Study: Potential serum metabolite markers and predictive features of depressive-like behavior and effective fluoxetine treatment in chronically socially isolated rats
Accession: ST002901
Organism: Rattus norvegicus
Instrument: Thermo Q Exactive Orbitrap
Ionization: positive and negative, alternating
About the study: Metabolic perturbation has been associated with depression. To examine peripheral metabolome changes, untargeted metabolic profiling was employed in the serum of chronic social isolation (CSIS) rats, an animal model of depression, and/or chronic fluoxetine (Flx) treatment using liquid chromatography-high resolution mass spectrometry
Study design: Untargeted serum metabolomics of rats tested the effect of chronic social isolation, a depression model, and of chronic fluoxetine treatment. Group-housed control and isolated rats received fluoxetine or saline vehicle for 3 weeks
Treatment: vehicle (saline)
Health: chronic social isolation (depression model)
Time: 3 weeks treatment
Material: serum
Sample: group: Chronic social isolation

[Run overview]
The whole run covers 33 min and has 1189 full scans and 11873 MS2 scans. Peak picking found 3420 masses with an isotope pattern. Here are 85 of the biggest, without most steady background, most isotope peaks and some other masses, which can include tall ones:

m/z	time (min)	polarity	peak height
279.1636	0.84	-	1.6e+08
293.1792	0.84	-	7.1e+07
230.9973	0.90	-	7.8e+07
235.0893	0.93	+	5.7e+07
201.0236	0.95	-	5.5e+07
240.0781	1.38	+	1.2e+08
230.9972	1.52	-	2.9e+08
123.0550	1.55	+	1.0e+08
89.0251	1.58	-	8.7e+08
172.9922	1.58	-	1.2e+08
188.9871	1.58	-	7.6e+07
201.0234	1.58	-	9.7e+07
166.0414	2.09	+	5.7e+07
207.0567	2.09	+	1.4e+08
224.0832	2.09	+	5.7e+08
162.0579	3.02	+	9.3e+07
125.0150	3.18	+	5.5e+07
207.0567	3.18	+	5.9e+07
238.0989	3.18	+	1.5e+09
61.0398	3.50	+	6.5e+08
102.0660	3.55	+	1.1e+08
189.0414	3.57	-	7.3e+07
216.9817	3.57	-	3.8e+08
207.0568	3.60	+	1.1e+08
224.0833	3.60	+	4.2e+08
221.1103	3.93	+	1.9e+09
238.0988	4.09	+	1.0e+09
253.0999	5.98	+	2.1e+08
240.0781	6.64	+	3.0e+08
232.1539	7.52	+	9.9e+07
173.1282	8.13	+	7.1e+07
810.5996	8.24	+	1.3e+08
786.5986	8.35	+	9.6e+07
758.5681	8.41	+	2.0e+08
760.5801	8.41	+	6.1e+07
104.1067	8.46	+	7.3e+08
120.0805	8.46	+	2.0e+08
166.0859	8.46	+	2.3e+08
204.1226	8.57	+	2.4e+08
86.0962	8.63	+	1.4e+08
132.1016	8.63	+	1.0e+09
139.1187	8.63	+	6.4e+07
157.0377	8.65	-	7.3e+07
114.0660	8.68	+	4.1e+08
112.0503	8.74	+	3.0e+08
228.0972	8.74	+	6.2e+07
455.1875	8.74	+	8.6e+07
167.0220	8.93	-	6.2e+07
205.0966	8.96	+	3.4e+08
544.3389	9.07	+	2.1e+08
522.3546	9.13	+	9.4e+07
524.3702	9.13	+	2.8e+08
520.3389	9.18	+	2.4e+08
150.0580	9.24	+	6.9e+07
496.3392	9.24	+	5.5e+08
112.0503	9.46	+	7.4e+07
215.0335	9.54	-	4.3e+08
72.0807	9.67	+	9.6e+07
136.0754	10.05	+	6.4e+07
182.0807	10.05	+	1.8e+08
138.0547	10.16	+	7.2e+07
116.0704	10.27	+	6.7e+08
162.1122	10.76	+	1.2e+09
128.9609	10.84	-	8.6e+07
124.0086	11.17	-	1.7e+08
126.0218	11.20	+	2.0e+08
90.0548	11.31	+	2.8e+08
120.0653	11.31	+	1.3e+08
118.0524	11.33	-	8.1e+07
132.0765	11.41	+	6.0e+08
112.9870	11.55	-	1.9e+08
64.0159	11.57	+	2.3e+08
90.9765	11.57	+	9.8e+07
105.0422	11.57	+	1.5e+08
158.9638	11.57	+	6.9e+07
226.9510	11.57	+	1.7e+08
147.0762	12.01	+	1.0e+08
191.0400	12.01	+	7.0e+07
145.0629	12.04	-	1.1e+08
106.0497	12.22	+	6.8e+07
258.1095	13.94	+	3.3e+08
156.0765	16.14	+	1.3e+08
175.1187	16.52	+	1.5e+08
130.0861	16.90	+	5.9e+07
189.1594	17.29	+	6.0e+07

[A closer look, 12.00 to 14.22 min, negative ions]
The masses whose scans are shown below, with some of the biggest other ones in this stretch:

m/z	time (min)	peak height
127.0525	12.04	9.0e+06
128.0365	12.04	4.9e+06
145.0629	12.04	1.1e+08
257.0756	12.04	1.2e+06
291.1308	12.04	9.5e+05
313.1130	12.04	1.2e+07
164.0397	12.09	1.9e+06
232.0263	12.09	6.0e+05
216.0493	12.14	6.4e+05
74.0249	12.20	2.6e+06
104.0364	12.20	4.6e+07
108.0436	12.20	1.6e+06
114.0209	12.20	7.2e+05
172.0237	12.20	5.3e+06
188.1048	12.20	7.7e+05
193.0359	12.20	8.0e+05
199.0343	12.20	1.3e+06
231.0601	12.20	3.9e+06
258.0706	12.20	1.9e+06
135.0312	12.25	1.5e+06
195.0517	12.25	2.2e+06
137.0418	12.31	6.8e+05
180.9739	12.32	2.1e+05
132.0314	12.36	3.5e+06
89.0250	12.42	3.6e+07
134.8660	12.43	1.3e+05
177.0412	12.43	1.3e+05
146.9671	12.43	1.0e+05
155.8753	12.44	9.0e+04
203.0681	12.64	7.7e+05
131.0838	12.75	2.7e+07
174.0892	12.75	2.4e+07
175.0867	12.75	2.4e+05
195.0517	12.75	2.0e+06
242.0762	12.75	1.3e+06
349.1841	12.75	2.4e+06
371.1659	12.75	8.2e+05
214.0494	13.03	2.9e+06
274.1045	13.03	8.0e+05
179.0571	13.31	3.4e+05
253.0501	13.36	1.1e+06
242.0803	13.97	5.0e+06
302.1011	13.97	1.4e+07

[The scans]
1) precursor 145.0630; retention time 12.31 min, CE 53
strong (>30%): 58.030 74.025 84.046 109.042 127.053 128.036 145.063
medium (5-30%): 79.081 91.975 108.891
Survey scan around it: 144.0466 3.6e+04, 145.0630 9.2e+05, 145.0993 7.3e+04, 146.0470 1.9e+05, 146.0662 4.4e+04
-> Likely formula C5H10N2O3 ([M-H]-, ion C5H9N2O3-).

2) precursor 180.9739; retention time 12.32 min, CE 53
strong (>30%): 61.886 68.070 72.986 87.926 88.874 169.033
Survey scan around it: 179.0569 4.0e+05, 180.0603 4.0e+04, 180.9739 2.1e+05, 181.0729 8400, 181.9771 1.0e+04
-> Likely inorganic or metal-containing ion. (p = 0.65)

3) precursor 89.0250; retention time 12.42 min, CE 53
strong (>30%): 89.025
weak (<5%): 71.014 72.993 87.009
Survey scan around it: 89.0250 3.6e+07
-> Likely formula C3H6O3 ([M-H]-, ion C3H5O3-). (p = 0.84).
Peak formulas, by exact mass: 71.014 C3H3O2-; 72.993 C2HO3-; 89.025 precursor
Possible structures for C3H6O3 [M-H]- (probability): Lactic acid, CC(O)C(=O)O: 17%; 1,1-dihydroxypropan-2-one, CC(=O)C(O)O: 8%; Dihydroxyacetone, O=C(CO)CO: 6%; prop-2-ene-1,1,2-triol, C=C(O)C(O)O: 5%; 3,3-dihydroxypropanal, O=CCC(O)O: 4%; other: 60%

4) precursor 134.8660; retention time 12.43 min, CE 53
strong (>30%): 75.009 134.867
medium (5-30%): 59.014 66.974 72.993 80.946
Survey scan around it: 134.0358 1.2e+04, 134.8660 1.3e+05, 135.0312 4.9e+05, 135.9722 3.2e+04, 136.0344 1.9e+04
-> Not annotated. The spectrum may be mixed.

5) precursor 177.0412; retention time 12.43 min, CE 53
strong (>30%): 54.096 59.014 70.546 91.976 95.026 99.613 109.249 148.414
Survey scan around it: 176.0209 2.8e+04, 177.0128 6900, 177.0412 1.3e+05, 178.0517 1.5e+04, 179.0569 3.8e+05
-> Tentative composition C7H5N4O2-. Much of the strong signal is not assigned to this ion.

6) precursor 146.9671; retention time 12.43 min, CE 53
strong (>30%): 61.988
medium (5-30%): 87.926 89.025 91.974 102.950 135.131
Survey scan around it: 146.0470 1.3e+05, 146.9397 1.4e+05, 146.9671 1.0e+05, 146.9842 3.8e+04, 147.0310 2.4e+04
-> Likely inorganic or metal-containing ion. A better scan would help confirm this. (p = 0.78) The spectrum may be mixed.

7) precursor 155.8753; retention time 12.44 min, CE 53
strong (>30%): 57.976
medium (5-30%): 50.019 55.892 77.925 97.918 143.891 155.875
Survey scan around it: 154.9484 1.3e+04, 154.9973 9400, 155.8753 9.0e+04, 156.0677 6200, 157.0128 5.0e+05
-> Likely inorganic or metal-containing ion. (p = 0.65)

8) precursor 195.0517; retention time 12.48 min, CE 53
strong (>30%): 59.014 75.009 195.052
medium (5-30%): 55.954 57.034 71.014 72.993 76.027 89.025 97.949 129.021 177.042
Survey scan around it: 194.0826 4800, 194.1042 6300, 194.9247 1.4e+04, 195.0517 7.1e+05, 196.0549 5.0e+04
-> Tentatively Gluconic acid, O=C(O)C(O)C(O)C(O)C(O)CO or a related isomer (C6H12O7, [M-H]-). (p = 0.68).
Peak formulas, by exact mass: 57.034 C3H5O-; 59.014 C2H3O2-; 71.014 C3H3O2-; 72.993 C2HO3-; 75.009 C2H3O3-; 89.025 C3H5O3-; 177.042 C6H9O6-; 195.052 precursor
Possible structures for C6H12O7 [M-H]- (probability): Gluconic acid, O=C(O)C(O)C(O)C(O)C(O)CO: 47%; 6-(hydroxymethyl)oxane-2,2,3,4,5-pentol, OCC1OC(O)(O)C(O)C(O)C1O: 6%; 2-[(1R)-1,2-dihydroxyethoxy]-3,4-dihydroxybutanoic acid, O=C(O)C(OC(O)CO)C(O)CO: 5%; 2-hydroperoxy-6-(hydroxymethyl)oxane-3,4,5-triol, OCC1OC(OO)C(O)C(O)C1O: 4%; other: 38%

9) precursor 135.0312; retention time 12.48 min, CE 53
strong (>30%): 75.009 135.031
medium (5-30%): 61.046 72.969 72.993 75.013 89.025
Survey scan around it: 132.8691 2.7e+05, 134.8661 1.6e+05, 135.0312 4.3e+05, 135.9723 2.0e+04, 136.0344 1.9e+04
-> Tentative composition C5H3N4O-. This spectrum alone may not be enough to confirm it. Much of the strong signal is not assigned to this ion.

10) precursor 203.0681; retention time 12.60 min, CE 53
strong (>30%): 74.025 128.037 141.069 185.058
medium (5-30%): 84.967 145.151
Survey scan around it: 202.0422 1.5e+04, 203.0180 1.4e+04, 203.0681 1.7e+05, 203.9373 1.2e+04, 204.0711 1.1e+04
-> Precursor loses H2O to 185.058, C2H5NO2 to 128.037, C5H7NO3 to 74.025.

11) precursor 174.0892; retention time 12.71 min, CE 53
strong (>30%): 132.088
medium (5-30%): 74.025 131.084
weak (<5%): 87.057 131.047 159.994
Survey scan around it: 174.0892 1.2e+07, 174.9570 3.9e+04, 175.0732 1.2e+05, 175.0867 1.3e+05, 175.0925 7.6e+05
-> Precursor loses HNCO to 131.084.

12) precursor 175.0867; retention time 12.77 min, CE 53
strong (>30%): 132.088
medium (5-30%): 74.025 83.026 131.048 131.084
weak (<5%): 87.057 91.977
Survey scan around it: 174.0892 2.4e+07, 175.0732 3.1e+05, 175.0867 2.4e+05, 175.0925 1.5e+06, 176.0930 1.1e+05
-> No annotation. The spectrum may be mixed.

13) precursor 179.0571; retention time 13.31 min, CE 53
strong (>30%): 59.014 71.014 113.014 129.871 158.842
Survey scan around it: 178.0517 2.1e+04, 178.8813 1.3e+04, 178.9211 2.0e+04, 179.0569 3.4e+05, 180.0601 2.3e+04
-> Ion formula C7H7N4O2-; adduct and structure open. (p = 0.92).
Peak formulas, by exact mass: 59.014 C2H3O2-; 71.014 C3H3O2-
Possible structures for C7H8N4O2 [M-H]- (probability): (pyrazin-2-yliminomethylamino) acetate, CC(=O)ONC=Nc1cnccn1: 7%; (pyrimidin-5-yliminomethylamino) acetate, CC(=O)ONC=Nc1cncnc1: 5%; Theophylline, Cn1c(=O)c2[nH]cnc2n(C)c1=O: 4%; other: 84%

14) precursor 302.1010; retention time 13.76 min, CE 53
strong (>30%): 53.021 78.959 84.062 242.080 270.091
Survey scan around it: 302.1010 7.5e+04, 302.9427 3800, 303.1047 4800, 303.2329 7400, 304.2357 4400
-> Tentative composition C9H21NO8P-. (p = 0.51).
Peak formulas, by exact mass: 78.959 O3P-; 242.080 C7H17NO6P-

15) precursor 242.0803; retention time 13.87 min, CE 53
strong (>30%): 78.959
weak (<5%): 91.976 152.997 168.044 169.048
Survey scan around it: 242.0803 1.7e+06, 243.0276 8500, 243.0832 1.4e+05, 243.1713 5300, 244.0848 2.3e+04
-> Elutes with scan 14, whose fragments include this mass, so it may be a piece broken off in the ion source. From this scan alone: Likely formula C7H18NO6P ([M-H]-, ion C7H17NO6P-). (p = 0.82).
Peak formulas, by exact mass: 78.959 O3P-

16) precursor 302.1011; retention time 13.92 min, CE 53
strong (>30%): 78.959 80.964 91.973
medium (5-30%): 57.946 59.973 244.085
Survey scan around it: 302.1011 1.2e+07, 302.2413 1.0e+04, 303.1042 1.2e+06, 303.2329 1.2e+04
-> Tentative composition C9H21NO8P-. This ion alone may not settle the call. Much of the strong signal is not assigned to this ion.

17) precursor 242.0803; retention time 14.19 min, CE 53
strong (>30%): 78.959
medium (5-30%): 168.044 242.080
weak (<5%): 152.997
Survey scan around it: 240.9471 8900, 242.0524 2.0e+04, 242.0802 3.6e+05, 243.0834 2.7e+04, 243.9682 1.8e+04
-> This mass peaks at the same time as that of scan 14, which has this ion among its fragments, so it may be a piece broken off in the ion source. From this scan alone: Likely formula C7H18NO6P ([M-H]-, ion C7H17NO6P-). (p = 1.00). Likely class: Organic phosphoric acids and derivatives.
Peak formulas, by exact mass: 78.959 O3P-; 168.044 C4H11NO4P-; 242.080 precursor

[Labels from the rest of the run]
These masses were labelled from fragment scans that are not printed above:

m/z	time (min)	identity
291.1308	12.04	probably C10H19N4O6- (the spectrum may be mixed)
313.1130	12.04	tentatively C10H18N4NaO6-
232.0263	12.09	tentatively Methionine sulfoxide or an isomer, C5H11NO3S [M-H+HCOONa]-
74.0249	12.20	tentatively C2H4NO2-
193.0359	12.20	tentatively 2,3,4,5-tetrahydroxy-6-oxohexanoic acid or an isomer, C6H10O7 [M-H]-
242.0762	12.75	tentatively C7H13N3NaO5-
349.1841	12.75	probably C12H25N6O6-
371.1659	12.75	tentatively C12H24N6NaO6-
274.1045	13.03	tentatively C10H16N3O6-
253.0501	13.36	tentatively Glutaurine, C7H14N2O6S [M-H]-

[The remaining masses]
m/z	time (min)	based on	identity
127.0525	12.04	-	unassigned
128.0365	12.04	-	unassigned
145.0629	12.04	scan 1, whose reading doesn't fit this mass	unassigned
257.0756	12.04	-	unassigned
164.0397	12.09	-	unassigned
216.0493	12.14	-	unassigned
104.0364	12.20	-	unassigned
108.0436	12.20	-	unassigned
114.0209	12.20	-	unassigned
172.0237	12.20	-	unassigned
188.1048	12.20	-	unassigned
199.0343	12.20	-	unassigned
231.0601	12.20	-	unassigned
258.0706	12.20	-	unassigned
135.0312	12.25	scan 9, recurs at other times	tentatively C5H3N4O- (the spectrum may be mixed) (perhaps background, or a peak's tail)
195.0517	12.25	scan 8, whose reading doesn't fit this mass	unassigned
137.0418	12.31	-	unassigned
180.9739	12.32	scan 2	probably an inorganic or metal-containing ion
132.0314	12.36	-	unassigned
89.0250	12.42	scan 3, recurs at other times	probably C3H6O3 [M-H]- (perhaps background, or a peak's tail)
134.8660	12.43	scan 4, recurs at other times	unassigned (perhaps background, or a peak's tail)
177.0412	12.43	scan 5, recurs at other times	tentatively C7H5N4O2- (the spectrum may be mixed) (perhaps background, or a peak's tail)
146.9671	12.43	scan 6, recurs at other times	probably an inorganic or metal-containing ion (perhaps background, or a peak's tail)
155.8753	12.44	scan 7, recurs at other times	probably an inorganic or metal-containing ion (perhaps background, or a peak's tail)
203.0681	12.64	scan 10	unassigned
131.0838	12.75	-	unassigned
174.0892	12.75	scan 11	unassigned
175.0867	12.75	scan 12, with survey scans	probably an isotope peak of 174.0892
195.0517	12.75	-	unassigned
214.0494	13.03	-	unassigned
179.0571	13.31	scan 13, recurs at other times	C7H7N4O2- (perhaps background, or a peak's tail)
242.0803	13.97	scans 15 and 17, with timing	C7H17NO6P-, probably an in-source fragment of the molecule that gives 302.1011 (tentatively C9H21NO8P-)
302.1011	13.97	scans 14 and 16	tentatively C9H21NO8P-